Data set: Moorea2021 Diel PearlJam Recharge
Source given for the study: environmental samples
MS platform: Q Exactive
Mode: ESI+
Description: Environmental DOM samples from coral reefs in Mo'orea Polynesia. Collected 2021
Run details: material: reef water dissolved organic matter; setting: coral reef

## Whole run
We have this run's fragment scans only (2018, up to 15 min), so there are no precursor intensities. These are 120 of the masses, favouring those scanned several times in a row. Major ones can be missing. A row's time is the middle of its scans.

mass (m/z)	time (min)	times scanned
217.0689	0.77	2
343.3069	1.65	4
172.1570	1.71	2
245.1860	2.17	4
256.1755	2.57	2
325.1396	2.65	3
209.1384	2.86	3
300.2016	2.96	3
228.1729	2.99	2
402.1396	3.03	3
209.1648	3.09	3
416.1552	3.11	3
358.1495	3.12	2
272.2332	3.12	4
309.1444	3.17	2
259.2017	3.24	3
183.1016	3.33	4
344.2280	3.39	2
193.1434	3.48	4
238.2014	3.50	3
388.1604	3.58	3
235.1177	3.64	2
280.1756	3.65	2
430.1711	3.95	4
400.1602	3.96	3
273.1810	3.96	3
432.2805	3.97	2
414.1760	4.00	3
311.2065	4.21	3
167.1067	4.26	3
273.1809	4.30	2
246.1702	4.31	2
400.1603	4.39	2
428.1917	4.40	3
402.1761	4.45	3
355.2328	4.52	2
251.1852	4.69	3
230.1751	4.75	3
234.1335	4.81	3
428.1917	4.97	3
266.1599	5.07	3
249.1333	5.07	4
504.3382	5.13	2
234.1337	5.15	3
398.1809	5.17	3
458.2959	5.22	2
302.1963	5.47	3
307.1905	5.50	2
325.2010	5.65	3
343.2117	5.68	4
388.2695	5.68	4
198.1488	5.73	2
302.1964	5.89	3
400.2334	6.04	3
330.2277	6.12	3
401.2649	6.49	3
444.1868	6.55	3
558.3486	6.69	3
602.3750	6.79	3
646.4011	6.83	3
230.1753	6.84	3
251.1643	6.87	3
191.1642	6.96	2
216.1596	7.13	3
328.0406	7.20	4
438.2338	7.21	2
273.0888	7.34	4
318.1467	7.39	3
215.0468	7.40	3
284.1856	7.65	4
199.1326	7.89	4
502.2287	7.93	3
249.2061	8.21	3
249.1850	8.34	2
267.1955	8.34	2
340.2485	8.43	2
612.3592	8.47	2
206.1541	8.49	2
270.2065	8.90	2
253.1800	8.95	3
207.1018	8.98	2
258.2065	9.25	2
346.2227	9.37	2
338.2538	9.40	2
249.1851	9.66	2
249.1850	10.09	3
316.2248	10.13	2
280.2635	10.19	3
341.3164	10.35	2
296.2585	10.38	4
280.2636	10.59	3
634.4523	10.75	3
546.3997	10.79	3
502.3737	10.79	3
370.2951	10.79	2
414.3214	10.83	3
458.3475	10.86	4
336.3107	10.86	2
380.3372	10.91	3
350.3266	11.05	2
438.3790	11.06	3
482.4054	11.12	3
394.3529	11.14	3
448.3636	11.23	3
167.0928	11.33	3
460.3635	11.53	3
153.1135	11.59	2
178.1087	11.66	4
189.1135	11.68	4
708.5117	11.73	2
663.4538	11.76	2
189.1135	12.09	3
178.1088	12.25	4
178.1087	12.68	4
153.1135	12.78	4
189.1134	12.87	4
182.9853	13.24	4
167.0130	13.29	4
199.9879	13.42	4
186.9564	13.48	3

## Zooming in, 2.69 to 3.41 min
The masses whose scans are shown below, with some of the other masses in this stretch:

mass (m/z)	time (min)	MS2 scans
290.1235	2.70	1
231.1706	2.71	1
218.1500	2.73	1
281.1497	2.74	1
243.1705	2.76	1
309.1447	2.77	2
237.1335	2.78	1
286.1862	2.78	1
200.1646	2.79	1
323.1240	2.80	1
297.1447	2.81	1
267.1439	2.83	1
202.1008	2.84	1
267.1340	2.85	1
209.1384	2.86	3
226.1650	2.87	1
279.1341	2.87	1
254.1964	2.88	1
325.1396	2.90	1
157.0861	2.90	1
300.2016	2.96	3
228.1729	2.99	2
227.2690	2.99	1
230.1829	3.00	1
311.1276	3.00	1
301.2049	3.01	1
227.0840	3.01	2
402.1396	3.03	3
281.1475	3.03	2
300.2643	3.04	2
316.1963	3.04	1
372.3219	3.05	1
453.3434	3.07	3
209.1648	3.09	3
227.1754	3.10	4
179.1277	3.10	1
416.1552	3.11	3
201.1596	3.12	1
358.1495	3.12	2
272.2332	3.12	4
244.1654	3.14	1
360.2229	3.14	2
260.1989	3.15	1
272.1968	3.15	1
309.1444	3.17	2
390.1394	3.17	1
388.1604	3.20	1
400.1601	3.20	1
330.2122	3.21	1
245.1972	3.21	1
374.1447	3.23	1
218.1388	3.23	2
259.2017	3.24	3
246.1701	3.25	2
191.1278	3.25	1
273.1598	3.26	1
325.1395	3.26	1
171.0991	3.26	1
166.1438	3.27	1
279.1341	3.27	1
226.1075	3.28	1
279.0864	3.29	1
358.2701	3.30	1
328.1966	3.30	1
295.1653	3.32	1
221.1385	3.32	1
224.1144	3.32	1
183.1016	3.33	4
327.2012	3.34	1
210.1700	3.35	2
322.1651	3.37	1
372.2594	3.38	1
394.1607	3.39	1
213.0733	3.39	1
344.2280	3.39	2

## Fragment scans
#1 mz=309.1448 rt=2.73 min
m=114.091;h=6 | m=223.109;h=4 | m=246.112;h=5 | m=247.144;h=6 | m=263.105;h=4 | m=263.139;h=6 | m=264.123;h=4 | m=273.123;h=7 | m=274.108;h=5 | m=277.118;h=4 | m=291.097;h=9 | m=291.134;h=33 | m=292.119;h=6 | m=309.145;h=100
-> The ion is C15H21N2O5+. (p = 0.99).
Fragment ions: 114.091: C6H12NO+ | 223.109: C11H15N2O3+ | 246.112: C14H16NO3+ | 247.144: C14H19N2O2+ | 263.139: C14H19N2O3+ | 264.123: C14H18NO4+ | 273.123: C15H17N2O3+ | 274.108: C15H16NO4+ | 277.118: C14H17N2O4+ | 291.134: C15H19N2O4+ | 292.119: C15H18NO5+ | 309.145: C15H21N2O5+ (precursor)

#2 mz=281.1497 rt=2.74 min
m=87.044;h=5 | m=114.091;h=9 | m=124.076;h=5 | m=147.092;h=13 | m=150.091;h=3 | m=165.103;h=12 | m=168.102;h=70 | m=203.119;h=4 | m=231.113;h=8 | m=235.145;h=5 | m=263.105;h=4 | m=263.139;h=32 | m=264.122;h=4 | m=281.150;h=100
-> Likely formula C14H20N2O4 ([M+H]+, ion C14H21N2O4+). (p = 0.72).
Fragment ions: 87.044: C4H7O2+ | 114.091: C6H12NO+ | 124.076: C7H10NO+ | 147.092: C9H11N2+ | 150.091: C9H12NO+ | 165.103: C9H13N2O+ | 168.102: C9H14NO2+ | 231.113: C13H15N2O2+ | 235.145: C13H19N2O2+ | 263.139: C14H19N2O3+ | 281.150: C14H21N2O4+ (precursor)

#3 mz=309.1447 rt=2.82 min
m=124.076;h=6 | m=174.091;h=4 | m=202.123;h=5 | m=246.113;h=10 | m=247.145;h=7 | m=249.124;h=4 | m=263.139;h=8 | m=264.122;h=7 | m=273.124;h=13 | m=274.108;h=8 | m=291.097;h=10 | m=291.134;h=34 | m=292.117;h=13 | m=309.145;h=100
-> The ion is C15H21N2O5+. (p = 0.99).
Fragment ions: 124.076: C7H10NO+ | 174.091: C11H12NO+ | 202.123: C13H16NO+ | 246.113: C14H16NO3+ | 247.145: C14H19N2O2+ | 249.124: C13H17N2O3+ | 263.139: C14H19N2O3+ | 264.122: C14H18NO4+ | 273.124: C15H17N2O3+ | 274.108: C15H16NO4+ | 291.134: C15H19N2O4+ | 309.145: C15H21N2O5+ (precursor)

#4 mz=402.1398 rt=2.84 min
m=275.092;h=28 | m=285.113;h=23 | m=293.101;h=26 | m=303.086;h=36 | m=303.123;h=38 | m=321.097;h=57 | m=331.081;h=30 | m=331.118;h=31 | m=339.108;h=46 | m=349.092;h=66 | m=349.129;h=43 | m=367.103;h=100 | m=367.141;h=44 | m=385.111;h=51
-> Likely formula C17H20O10 ([M+NH4]+, ion C17H24NO10+). (p = 0.98).
Fragment ions: 275.092: C15H15O5+ | 293.101: C15H17O6+ | 303.086: C16H15O6+ | 321.097: C16H17O7+ | 331.081: C17H15O7+ | 339.108: C16H19O8+ | 349.092: C17H17O8+ | 367.103: C17H19O9+

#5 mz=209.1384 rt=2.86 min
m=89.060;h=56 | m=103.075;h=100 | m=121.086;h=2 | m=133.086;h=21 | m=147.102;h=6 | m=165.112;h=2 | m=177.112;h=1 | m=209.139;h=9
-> The ion is C9H21O5+. (p = 1.00). Likely class: Organooxygen compounds.
Fragment ions: 89.060: C4H9O2+ | 103.075: C5H11O2+ | 133.086: C6H13O3+ | 147.102: C7H15O3+ | 209.139: C9H21O5+ (precursor)

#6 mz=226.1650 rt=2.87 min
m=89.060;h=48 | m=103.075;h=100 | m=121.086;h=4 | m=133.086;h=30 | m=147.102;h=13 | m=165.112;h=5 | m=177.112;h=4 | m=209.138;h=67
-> Likely COCCOCCOCCOCCO (C9H20O5, [M+NH4]+). (p = 0.81). Likely class: Organooxygen compounds.
Fragment ions: 89.060: C4H9O2+ | 103.075: C5H11O2+ from *CCOCCOC | 133.086: C6H13O3+ | 147.102: C7H15O3+ from *CCOCCOCCOC | 165.112: C7H17O4+ | 209.138: C9H21O5+
Chance of each structure for C9H20O5 [M+NH4]+: 0.81 COCCOCCOCCOCCO | 0.19 something else

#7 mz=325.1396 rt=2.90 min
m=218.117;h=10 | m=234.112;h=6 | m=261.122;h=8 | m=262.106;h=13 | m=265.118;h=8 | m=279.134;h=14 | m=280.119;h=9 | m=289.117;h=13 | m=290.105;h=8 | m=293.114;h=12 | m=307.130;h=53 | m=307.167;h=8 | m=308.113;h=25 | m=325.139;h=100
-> The ion is C15H21N2O6+. (p = 0.99).
Fragment ions: 218.117: C13H16NO2+ | 234.112: C13H16NO3+ | 265.118: C13H17N2O4+ | 279.134: C14H19N2O4+ | 280.119: C14H18NO5+ | 293.114: C14H17N2O5+ | 307.130: C15H19N2O5+ | 308.113: C15H18NO6+ | 325.139: C15H21N2O6+ (precursor)

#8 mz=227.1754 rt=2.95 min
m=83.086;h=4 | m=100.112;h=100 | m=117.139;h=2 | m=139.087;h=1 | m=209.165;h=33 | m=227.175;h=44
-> The ion is C12H23N2O2+. (p = 1.00).
Fragment ions: 83.086: C6H11+ | 100.112: C6H14N+ | 209.165: C12H21N2O+ | 227.175: C12H23N2O2+ (precursor)

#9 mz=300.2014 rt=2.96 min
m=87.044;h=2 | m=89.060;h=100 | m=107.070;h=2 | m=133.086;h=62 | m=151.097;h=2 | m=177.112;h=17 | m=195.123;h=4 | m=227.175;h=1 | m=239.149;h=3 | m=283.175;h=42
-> C12H26O7, seen as [M+NH4]+; assigned to Hexaethylene glycol, OCCOCCOCCOCCOCCOCCO. (p = 0.95). Likely class: Organooxygen compounds.
Fragment ions: 89.060: C4H9O2+ from *CCOCCO | 133.086: C6H13O3+ from *CCOCCOCCO | 283.175: C12H27O7+
Chance of each structure for C12H26O7 [M+NH4]+: 0.95 Hexaethylene glycol, OCCOCCOCCOCCOCCOCCO | 0.05 something else

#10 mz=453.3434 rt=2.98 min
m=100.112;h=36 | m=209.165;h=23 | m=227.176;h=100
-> The ion is C24H45N4O4+. (p = 0.91).
Fragment ions: 100.112: C6H14N+ | 209.165: C12H21N2O+ | 227.176: C12H23N2O2+

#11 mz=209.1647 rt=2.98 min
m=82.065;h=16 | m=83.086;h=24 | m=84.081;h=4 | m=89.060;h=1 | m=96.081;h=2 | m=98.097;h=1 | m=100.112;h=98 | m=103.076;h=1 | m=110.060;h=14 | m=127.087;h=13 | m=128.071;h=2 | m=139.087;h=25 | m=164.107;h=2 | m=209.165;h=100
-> The ion is C12H21N2O+. (p = 1.00).
Fragment ions: 82.065: C5H8N+ | 83.086: C6H11+ | 100.112: C6H14N+ | 110.060: C6H8NO+ | 127.087: C6H11N2O+ | 139.087: C7H11N2O+ | 209.165: C12H21N2O+ (precursor)

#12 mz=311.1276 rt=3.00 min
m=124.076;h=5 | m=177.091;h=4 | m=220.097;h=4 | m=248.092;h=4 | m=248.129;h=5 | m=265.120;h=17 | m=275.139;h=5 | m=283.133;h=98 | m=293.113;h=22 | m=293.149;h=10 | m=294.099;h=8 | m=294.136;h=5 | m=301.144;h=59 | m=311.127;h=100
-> The ion is C19H19O4+.

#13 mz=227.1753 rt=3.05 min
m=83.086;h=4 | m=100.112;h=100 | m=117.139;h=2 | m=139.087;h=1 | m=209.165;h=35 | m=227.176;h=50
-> The ion is C12H23N2O2+. (p = 1.00).
Fragment ions: 100.112: C6H14N+ | 209.165: C12H21N2O+ | 227.176: C12H23N2O2+ (precursor)

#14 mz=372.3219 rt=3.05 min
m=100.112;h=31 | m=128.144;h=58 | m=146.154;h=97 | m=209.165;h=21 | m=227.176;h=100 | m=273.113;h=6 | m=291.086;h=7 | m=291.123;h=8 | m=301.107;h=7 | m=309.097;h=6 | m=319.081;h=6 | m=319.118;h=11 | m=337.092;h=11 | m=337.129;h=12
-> Small ions: 146.154 C8H20NO+, 128.144 C8H18N+, 100.112 C6H14N+. Ranked ion formulas (unconfirmed): C20H42N3O3+ 0.20.

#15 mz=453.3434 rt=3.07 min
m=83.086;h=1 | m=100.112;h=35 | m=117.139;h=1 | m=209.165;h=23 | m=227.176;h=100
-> The ion is C24H45N4O4+. (p = 0.91).
Fragment ions: 100.112: C6H14N+ | 209.165: C12H21N2O+ | 227.176: C12H23N2O2+

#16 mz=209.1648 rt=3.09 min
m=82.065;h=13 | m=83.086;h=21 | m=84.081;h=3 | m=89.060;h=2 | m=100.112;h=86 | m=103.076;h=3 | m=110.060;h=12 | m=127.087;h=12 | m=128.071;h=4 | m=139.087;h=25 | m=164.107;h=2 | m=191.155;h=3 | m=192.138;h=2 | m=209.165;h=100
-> The ion is C12H21N2O+. Possibly formed in the source. (p = 1.00).
Fragment ions: 82.065: C5H8N+ | 83.086: C6H11+ | 100.112: C6H14N+ | 110.060: C6H8NO+ | 127.087: C6H11N2O+ | 139.087: C7H11N2O+ | 209.165: C12H21N2O+ (precursor)

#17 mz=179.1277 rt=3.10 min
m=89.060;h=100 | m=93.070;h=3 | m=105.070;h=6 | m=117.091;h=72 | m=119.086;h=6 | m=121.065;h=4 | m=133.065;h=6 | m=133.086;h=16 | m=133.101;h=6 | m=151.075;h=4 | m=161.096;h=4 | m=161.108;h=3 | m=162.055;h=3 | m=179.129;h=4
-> Tentatively 2-[2-(2-Ethoxyethoxy)ethoxy]ethanol, CCOCCOCCOCCO or a related isomer (C8H18O4, [M+H]+). (p = 0.56). Likely class: Organooxygen compounds.
Fragment ions: 89.060: C4H9O2+ | 117.091: C6H13O2+ | 133.086: C6H13O3+ | 179.129: C8H19O4+ (precursor)
Chance of each structure for C8H18O4 [M+H]+: 0.28 2-[2-(2-Ethoxyethoxy)ethoxy]ethanol, CCOCCOCCOCCO | 0.72 something else

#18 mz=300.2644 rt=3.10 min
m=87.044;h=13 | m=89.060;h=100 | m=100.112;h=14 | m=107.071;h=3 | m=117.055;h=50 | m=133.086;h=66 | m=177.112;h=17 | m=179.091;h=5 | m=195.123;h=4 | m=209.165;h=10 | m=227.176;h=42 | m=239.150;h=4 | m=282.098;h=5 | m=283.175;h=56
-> Small ions: 100.112 C6H14N+, 89.060 C4H9O2+, 87.044 C4H7O2+.

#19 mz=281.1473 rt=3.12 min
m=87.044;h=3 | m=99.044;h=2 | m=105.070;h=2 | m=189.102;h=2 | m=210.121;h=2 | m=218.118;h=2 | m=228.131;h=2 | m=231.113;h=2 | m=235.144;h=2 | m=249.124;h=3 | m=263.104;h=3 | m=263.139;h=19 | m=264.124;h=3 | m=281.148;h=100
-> Best ion formula, uncertain: C12H22N2NaO4+.

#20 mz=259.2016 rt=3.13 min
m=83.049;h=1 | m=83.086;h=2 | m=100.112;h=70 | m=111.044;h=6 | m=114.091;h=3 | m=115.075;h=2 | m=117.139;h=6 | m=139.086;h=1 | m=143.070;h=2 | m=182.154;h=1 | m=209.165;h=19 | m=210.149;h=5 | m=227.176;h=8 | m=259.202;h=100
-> Likely formula C13H26N2O3 ([M+H]+, ion C13H27N2O3+). (p = 0.99). Likely class: Fatty Acyls.
Fragment ions: 100.112: C6H14N+ | 111.044: C6H7O2+ | 114.091: C6H12NO+ | 117.139: C6H17N2+ | 209.165: C12H21N2O+ | 210.149: C12H20NO2+ | 227.176: C12H23N2O2+ | 259.202: C13H27N2O3+ (precursor)
Chance of each structure for C13H26N2O3 [M+H]+: 0.45 methyl 6-(6-aminohexylamino)-6-oxohexanoate, COC(=O)CCCCC(=O)NCCCCCCN | 0.18 7-(6-aminohexylamino)-7-oxoheptanoic acid, NCCCCCCNC(=O)CCCCCC(=O)O | 0.37 something else

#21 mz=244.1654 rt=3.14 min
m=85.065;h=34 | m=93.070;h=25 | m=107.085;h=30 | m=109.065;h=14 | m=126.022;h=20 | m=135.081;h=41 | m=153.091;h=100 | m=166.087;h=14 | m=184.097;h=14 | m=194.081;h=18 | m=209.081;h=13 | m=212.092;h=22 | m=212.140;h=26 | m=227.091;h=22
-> Losses from the precursor: CH4O to 212.140. Small ions: 135.081 C9H11O+, 109.065 C7H9O+, 107.085 C8H11+, 93.070 C7H9+, 85.065 C5H9O+. Ranked ion formulas (unconfirmed): C11H22N3O3+ 0.20.

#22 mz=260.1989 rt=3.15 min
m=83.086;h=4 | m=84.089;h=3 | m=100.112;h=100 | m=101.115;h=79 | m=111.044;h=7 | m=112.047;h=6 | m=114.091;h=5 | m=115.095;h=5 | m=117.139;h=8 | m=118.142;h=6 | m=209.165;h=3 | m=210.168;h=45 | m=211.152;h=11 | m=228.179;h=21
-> Small ions: 117.139 C6H17N2+, 114.091 C6H12NO+, 100.112 C6H14N+.

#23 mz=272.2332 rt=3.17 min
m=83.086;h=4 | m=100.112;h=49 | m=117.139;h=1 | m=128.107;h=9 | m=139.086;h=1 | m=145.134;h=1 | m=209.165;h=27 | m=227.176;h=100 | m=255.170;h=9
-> Best ion formula, uncertain: C14H30N3O2+. A better scan would help confirm this. (p = 0.73).
Fragment ions: 83.086: C6H11+ | 100.112: C6H14N+ | 128.107: C7H14NO+ | 209.165: C12H21N2O+ | 227.176: C12H23N2O2+

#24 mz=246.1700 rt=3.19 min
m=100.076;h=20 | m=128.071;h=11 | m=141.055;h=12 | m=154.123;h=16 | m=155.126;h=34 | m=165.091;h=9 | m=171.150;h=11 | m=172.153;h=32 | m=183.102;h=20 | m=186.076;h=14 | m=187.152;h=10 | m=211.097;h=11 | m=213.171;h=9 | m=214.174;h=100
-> The ion is C12H24NO4+.

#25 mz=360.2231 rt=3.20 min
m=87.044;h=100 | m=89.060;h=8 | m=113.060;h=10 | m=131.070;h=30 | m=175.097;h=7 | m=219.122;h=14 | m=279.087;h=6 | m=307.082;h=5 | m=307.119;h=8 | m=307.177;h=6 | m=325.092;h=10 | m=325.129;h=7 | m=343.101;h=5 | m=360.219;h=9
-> Best ion formula, uncertain: C14H34NO9+. Another ion of the same compound would help confirm this. (p = 0.82).
Fragment ions: 87.044: C4H7O2+ | 89.060: C4H9O2+ | 113.060: C6H9O2+ | 131.070: C6H11O3+ | 175.097: C8H15O4+ | 360.219: C14H34NO9+ (precursor)

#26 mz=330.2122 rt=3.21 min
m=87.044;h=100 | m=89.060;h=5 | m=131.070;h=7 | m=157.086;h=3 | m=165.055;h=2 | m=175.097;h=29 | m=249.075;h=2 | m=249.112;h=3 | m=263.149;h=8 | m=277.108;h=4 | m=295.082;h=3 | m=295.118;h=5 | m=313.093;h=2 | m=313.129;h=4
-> Small ions: 87.044 C4H7O2+.

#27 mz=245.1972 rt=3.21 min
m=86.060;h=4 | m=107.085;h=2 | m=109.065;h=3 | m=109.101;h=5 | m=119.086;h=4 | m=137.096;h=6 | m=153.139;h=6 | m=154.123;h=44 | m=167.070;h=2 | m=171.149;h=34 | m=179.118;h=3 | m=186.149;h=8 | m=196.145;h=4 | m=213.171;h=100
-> Losses from the precursor: CH4O to 213.171. Small ions: 171.149 C9H19N2O+, 154.123 C9H16NO+, 153.139 C9H17N2+. Ranked ion formulas (unconfirmed): C11H25N4O2+ 0.30.

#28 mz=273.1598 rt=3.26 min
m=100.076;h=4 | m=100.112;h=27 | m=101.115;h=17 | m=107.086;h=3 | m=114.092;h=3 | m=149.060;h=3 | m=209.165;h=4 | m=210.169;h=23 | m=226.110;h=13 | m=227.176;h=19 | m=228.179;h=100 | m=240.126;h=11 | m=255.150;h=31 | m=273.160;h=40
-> Best ion formula, uncertain: C16H21N2O2+. A better scan would help confirm this. Some main peaks are unassigned, so the spectrum may be mixed.

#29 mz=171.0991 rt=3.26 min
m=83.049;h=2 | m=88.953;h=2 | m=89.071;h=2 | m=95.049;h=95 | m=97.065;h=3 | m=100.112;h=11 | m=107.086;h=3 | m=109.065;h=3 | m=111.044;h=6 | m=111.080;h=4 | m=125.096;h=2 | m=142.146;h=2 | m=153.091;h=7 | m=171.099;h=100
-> The ion is C7H16NaO3+. Another ion of the same compound would help confirm this.

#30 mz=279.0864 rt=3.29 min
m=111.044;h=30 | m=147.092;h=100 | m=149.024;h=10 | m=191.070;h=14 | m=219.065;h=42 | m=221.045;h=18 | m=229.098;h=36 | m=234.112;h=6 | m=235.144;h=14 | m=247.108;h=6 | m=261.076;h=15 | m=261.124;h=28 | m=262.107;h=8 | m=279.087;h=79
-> Best ion formula, uncertain: C14H15O6+.

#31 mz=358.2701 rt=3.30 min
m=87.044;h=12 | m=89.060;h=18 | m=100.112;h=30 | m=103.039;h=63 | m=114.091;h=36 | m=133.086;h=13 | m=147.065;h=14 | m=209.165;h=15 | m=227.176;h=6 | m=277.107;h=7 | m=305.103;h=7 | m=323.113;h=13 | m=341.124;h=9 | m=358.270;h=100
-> Tentatively 6-[6-(6-aminohexanoylamino)hexanoylamino]hexanoic acid, NCCCCCC(=O)NCCCCCC(=O)NCCCCCC(=O)O or a related isomer (C18H35N3O4, [M+H]+). (p = 0.51).
Fragment ions: 87.044: C4H7O2+ | 100.112: C6H14N+ | 103.039: C4H7O3+ | 114.091: C6H12NO+ | 147.065: C6H11O4+ | 209.165: C12H21N2O+ | 227.176: C12H23N2O2+ | 358.270: C18H36N3O4+ (precursor)
Chance of each structure for C18H35N3O4 [M+H]+: 0.27 6-[6-(6-aminohexanoylamino)hexanoylamino]hexanoic acid, NCCCCCC(=O)NCCCCCC(=O)NCCCCCC(=O)O | 0.73 something else

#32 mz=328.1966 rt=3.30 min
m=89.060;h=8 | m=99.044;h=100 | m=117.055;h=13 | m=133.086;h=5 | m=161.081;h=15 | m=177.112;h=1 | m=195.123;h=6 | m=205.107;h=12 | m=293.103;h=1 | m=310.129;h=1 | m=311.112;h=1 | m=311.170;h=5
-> Tentatively O=C(O)CCOCCOCCOCCOCCOCCO (C13H26O8, [M+NH4]+). (p = 0.58). Likely class: Carboxylic acids and derivatives.
Fragment ions: 89.060: C4H9O2+ | 99.044: C5H7O2+ | 117.055: C5H9O3+ | 133.086: C6H13O3+ | 161.081: C7H13O4+ | 195.123: C8H19O5+ | 311.170: C13H27O8+
Chance of each structure for C13H26O8 [M+NH4]+: 0.58 O=C(O)CCOCCOCCOCCOCCOCCO | 0.42 something else

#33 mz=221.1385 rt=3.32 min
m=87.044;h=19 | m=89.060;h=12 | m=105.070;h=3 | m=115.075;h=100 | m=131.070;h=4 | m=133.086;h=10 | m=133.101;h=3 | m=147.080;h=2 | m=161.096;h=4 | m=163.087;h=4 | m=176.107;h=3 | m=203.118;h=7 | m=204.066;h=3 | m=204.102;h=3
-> Ranked ion formulas (unconfirmed): C10H21O5+ 0.69. The first would be C10H20O5 as [M+H]+. Assuming C10H21O5+: assigned ions: 133.086 C6H13O3+, 115.075 C6H11O2+, 89.060 C4H9O2+, 87.044 C4H7O2+.

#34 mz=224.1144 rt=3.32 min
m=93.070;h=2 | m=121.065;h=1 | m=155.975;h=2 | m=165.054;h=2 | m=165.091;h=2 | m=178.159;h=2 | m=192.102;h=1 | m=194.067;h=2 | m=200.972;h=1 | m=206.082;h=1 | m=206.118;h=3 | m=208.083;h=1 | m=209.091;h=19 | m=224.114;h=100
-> Likely formula C9H13N5O2 ([M+H]+, ion C9H14N5O2+). (p = 0.75).
Fragment ions: 194.067: C7H8N5O2+ | 208.083: C8H10N5O2+ | 209.091: C8H11N5O2+• | 224.114: C9H14N5O2+ (precursor)

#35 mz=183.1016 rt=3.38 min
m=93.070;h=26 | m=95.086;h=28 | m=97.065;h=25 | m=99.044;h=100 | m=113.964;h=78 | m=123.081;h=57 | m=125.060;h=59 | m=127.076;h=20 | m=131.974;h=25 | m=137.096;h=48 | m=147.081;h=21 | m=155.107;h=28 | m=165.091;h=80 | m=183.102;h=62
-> Likely formula C10H14O3 ([M+H]+, ion C10H15O3+). (p = 0.84).
Fragment ions: 93.070: C7H9+ | 95.086: C7H11+ | 97.065: C6H9O+ | 99.044: C5H7O2+ | 123.081: C8H11O+ | 125.060: C7H9O2+ | 127.076: C7H11O2+ | 137.096: C9H13O+ | 147.081: C10H11O+ | 155.107: C9H15O2+ | 165.091: C10H13O2+ | 183.102: C10H15O3+ (precursor)

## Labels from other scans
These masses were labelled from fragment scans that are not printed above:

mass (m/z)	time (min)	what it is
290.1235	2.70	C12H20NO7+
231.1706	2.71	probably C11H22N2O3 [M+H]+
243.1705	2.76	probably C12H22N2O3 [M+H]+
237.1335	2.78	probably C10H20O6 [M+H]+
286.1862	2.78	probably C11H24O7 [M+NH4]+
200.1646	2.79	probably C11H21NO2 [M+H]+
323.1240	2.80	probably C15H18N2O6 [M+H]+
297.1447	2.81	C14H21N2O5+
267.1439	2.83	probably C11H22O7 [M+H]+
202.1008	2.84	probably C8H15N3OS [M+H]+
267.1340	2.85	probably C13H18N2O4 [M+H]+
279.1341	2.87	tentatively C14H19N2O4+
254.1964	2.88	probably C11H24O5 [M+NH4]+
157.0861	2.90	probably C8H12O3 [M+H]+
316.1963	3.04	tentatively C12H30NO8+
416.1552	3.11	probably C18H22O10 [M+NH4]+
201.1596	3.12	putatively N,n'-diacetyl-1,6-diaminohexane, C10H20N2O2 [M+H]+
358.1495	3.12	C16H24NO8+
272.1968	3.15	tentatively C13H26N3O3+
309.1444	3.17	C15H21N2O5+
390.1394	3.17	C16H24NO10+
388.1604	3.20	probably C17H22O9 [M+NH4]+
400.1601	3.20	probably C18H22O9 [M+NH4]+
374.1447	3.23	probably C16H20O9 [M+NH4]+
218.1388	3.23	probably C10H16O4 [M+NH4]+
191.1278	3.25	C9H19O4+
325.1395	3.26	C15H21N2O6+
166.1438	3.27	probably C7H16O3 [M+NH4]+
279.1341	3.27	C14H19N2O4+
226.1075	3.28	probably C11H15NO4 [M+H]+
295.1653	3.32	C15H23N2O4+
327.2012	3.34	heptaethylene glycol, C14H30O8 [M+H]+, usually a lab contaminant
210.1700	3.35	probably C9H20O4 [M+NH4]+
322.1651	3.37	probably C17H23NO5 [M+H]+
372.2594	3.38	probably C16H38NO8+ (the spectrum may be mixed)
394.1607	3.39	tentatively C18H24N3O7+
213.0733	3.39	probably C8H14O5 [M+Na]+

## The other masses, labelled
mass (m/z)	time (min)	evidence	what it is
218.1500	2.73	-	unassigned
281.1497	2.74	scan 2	probably C14H20N2O4 [M+H]+
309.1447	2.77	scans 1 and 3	C15H21N2O5+
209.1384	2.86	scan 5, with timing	probably [M+H]+ of the molecule that gives 226.1650 (likely COCCOCCOCCOCCO), usually a lab contaminant
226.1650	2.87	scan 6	likely COCCOCCOCCOCCO, C9H20O5 [M+NH4]+, usually a lab contaminant
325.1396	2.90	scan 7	C15H21N2O6+
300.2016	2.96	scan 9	Hexaethylene glycol, C12H26O7 [M+NH4]+, usually a lab contaminant
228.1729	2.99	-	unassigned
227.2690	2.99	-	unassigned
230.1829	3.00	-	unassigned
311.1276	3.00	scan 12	probably C19H19O4+
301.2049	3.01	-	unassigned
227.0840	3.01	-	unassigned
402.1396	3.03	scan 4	probably C17H20O10 [M+NH4]+
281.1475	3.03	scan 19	tentatively C12H22N2NaO4+
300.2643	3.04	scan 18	unassigned
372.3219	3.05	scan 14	unassigned
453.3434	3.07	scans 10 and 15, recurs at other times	C24H45N4O4+ (perhaps background, or a peak's tail)
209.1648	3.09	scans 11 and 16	C12H21N2O+
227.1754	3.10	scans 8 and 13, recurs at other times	C12H23N2O2+ (perhaps background, or a peak's tail)
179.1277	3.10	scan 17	tentatively 2-[2-(2-Ethoxyethoxy)ethoxy]ethanol or an isomer, C8H18O4 [M+H]+, usually a lab contaminant
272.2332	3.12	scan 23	tentatively C14H30N3O2+
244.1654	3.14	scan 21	unassigned
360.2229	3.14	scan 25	tentatively C14H34NO9+
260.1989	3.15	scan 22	unassigned
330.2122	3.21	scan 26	unassigned
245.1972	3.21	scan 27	unassigned
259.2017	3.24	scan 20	probably C13H26N2O3 [M+H]+
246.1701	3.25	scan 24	probably C12H24NO4+
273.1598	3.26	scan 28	tentatively C16H21N2O2+ (the spectrum may be mixed)
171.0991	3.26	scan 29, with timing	probably [M+Na]+ of the molecule that gives 166.1438 (C7H16O3)
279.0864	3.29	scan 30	tentatively C14H15O6+
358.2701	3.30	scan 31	tentatively 6-[6-(6-aminohexanoylamino)hexanoylamino]hexanoic acid or an isomer, C18H35N3O4 [M+H]+, usually a lab contaminant
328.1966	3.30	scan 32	tentatively O=C(O)CCOCCOCCOCCOCCOCCO, C13H26O8 [M+NH4]+, usually a lab contaminant
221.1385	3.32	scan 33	unassigned
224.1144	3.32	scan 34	probably C9H13N5O2 [M+H]+
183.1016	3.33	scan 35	probably C10H14O3 [M+H]+
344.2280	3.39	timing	probably [M+NH4]+ of the molecule that gives 327.2012 (heptaethylene glycol), usually a lab contaminant

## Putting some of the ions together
- At 2.87 min, 2 masses probably come from one molecule, likely COCCOCCOCCOCCO (C9H20O5), usually a lab contaminant: 226.1650 [M+NH4]+ and 209.1384 [M+H]+.
- At 3.27 min, 2 masses probably come from one molecule, C7H16O3: 166.1438 [M+NH4]+ and 171.0991 [M+Na]+.
- At 3.34 min, 2 masses probably come from one molecule, heptaethylene glycol (C14H30O8), usually a lab contaminant: 327.2012 [M+H]+ and 344.2280 [M+NH4]+.